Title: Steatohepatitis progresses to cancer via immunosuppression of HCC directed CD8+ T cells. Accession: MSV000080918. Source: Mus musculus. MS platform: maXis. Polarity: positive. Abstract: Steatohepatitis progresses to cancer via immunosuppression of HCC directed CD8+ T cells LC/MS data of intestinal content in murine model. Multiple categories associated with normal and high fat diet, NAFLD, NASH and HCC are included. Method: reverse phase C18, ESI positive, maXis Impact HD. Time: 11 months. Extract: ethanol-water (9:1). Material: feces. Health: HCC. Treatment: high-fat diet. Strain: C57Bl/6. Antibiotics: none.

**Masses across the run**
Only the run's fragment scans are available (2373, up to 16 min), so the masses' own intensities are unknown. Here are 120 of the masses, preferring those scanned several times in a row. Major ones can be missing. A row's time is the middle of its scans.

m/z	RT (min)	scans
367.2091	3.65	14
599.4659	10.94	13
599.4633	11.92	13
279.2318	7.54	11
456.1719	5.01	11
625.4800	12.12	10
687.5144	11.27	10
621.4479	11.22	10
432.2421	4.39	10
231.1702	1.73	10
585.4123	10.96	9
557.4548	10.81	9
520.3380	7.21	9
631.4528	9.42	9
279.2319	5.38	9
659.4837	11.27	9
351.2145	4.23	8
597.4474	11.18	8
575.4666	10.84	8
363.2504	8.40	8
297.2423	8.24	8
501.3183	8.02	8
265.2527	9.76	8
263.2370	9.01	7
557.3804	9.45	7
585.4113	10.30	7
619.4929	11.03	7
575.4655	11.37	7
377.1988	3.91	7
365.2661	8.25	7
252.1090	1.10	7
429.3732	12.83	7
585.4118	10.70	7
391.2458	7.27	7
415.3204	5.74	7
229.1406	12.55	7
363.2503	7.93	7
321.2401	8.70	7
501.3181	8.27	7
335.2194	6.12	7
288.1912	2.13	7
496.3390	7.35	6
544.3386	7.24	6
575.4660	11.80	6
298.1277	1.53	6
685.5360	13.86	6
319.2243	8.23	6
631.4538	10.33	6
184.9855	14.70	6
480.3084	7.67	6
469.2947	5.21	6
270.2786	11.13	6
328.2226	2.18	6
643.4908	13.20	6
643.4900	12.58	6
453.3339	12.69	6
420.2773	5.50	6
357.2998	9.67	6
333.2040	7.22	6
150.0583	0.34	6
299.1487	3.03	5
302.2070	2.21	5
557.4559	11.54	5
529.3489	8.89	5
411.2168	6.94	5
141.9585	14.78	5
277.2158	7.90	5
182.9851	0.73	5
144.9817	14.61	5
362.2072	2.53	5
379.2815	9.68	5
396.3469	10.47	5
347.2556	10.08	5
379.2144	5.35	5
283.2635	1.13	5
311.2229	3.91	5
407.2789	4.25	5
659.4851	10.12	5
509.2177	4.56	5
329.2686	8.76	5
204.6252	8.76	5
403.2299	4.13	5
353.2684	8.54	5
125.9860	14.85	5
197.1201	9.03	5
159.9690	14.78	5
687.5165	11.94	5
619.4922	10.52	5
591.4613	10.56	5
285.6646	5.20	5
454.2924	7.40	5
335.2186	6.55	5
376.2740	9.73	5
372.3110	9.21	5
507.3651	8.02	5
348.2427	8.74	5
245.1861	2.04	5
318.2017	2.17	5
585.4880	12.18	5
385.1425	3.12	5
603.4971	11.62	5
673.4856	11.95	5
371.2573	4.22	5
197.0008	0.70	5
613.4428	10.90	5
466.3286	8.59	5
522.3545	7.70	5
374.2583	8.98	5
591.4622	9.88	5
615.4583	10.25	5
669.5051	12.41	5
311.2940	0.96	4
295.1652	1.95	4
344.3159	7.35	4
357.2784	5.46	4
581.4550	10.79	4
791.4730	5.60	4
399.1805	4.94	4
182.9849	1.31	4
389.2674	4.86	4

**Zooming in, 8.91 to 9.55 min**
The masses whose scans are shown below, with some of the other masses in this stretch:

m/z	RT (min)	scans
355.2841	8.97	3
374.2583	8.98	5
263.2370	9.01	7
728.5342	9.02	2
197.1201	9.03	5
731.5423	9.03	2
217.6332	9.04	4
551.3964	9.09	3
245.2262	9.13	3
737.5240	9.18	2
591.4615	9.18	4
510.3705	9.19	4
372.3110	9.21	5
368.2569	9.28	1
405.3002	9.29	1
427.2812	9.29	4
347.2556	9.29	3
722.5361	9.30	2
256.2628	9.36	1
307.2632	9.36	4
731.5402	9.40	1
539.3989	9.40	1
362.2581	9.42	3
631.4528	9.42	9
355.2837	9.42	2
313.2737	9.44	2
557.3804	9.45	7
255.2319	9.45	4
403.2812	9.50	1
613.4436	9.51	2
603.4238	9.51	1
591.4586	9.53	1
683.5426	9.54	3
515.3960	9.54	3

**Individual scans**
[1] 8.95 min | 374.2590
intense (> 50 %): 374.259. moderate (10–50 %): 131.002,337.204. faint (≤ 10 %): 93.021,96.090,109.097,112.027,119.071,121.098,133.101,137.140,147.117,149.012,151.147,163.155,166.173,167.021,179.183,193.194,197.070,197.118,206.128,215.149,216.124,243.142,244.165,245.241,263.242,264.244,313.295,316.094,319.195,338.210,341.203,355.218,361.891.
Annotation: By mass alone: 163.155 C6H19N4O+, 147.117 C11H15+, 133.101 C10H13+. No confident formula. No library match.

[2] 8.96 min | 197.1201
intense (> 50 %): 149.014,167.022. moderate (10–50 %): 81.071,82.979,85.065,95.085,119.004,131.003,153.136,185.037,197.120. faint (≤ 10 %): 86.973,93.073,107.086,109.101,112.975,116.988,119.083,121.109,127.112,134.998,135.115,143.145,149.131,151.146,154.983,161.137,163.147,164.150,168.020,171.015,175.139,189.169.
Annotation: No confident formula. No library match.

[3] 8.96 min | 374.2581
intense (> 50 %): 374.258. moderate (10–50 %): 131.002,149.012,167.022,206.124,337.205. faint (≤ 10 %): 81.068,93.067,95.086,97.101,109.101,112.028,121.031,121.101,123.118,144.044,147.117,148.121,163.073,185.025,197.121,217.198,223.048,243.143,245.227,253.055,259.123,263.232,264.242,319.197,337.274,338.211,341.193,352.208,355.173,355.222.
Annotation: By mass alone: 121.101 C9H13+, 109.101 C8H13+, 95.086 C7H11+. No confident formula. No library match.

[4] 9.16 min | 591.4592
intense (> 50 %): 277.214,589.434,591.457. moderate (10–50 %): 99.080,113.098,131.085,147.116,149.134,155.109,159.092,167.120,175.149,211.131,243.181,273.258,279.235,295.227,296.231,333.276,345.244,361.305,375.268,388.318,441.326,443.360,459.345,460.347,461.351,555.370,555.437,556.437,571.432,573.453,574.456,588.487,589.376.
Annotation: Neutral losses: 2 H2O to 555.437. By mass alone: 131.085 C10H11+. No confident formula. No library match.

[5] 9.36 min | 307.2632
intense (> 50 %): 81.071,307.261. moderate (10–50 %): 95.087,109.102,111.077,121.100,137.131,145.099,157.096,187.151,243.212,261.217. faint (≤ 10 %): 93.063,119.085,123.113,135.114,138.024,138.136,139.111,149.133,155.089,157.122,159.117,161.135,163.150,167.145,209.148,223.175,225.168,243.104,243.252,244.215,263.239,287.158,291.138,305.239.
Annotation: By mass alone: 157.122 C9H17O2+. No confident formula. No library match.

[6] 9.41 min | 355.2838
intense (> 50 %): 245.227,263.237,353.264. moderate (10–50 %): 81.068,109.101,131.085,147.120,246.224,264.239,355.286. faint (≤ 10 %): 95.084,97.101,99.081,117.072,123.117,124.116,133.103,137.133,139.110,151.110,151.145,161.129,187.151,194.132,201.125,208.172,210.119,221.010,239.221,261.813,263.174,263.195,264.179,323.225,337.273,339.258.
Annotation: The ion is C21H39O4+.

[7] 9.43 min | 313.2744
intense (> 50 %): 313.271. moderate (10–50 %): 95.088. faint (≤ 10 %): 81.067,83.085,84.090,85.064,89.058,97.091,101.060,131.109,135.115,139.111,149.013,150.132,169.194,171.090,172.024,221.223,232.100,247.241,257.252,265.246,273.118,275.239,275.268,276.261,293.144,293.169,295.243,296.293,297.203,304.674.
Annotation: By mass alone: 169.194 C12H25+, 101.060 C5H9O2+, 85.064 C5H9O+. No confident formula. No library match.

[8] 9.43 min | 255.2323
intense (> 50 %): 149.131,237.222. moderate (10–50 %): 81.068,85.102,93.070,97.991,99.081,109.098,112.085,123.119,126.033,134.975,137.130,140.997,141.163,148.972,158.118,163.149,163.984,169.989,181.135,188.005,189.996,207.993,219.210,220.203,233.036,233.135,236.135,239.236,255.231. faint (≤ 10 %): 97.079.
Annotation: The ion is C16H31O2+. A better scan would help confirm this. Some main peaks are unassigned, so the spectrum may be mixed.

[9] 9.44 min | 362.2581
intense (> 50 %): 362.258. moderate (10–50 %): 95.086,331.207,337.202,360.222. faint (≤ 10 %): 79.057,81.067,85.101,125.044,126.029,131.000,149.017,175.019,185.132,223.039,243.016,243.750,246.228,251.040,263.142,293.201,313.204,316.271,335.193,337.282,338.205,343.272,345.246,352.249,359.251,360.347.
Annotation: By mass alone: 95.086 C7H11+, 85.101 C6H13+. No confident formula. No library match.

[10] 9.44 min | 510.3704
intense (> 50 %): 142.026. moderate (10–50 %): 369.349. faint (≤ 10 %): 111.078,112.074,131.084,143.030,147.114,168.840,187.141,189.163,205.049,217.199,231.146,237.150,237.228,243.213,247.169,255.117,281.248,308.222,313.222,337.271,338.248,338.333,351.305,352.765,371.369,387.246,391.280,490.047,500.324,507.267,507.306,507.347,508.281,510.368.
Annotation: Tentatively CC(C)CCCC(C)C1CCC2C3CC=C4CC(OP(=O)(O)OCCN)CCC4(C)C3CCC12C or a related isomer (C29H52NO4P, [M+H]+). Estimated probability 0.58.
Possible structures for C29H52NO4P [M+H]+ (probability): 22% CC(C)CCCC(C)C1CCC2C3CC=C4CC(OP(=O)(O)OCCN)CCC4(C)C3CCC12C; 78% not listed
Peaks: 142.026 C2H9NO4P+; 510.368 C29H53NO4P+ precursor

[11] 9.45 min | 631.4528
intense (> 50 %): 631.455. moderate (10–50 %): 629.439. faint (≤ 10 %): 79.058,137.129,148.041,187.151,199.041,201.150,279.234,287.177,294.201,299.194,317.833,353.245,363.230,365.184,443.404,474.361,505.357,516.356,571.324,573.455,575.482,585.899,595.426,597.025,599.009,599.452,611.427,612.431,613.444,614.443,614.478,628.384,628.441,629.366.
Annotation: Candidate ion formulas, none certain: C36H64NaO7+, score 0.18. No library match.

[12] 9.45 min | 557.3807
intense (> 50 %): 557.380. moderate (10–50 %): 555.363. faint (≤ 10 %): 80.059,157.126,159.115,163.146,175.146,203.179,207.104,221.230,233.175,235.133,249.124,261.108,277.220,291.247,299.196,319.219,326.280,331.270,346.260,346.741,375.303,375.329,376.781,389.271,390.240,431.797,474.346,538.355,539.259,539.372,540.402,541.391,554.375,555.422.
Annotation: Tentative composition C32H54NaO6+.

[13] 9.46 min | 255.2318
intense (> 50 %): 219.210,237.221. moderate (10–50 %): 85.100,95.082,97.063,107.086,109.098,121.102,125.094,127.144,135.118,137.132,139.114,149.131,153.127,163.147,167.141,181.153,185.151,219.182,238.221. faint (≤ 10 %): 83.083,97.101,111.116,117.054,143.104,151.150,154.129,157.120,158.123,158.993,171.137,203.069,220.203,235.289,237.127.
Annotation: The ion is C16H31O2+.

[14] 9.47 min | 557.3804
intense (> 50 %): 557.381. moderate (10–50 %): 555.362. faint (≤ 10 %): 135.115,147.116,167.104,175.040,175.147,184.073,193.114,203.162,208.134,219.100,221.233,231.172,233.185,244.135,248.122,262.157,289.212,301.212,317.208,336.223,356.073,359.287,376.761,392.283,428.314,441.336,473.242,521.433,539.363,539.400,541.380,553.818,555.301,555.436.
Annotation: Tentative composition C32H54NaO6+.

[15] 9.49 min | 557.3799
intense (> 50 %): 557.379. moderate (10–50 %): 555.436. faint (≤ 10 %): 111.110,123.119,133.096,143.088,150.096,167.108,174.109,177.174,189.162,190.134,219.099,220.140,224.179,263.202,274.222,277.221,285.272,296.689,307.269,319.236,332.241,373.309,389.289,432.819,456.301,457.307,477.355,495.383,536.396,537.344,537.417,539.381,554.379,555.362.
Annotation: Tentative composition C32H54NaO6+. A better scan would help confirm this.

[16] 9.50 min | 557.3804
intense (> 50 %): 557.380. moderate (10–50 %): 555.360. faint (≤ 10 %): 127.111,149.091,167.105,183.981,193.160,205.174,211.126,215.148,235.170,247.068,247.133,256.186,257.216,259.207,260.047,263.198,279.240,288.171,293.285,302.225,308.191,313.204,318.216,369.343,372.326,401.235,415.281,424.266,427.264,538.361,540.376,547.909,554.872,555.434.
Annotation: Tentative composition C32H54NaO6+. A better scan would help confirm this.

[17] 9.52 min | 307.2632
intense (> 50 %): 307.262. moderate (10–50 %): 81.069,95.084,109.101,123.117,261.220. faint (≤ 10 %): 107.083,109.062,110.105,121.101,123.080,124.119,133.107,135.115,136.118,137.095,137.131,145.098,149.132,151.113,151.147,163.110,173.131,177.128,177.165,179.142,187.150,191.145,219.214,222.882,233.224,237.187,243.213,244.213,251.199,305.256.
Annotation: The ion is C20H35O2+. A better scan would help confirm this.

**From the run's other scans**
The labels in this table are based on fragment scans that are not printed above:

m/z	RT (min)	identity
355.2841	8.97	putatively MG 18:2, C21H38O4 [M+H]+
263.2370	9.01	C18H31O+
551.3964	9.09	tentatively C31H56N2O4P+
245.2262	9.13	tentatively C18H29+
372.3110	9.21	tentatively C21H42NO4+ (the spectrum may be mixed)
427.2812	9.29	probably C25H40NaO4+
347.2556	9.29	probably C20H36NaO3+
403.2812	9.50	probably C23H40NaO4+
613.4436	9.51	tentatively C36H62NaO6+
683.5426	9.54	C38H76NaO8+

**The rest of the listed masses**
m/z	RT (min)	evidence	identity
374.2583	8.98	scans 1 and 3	unknown
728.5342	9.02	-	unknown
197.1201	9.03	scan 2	unknown
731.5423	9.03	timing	probably [2M+Na]+ of the molecule that gives 355.2841 (putatively MG 18:2)
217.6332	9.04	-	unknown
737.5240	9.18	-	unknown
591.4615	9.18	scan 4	unknown
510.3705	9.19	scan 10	tentatively CC(C)CCCC(C)C1CCC2C3CC=C4CC(OP(=O)(O)OCCN)CCC4(C)C3CCC12C or an isomer, C29H52NO4P [M+H]+
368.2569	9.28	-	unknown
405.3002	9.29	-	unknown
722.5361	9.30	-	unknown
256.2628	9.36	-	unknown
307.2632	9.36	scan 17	probably C20H35O2+
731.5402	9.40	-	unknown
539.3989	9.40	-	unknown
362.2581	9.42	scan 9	unknown
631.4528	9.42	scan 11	unknown
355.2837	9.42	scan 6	probably C21H39O4+
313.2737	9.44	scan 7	unknown
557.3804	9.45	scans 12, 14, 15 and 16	tentatively C32H54NaO6+
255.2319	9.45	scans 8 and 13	probably C16H31O2+ (the spectrum may be mixed)
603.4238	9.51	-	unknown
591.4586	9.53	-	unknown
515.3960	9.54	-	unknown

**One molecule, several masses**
- At 8.97 min, 2 masses probably come from one molecule, putatively MG 18:2 (C21H38O4): 355.2841 [M+H]+ and 731.5423 [2M+Na]+.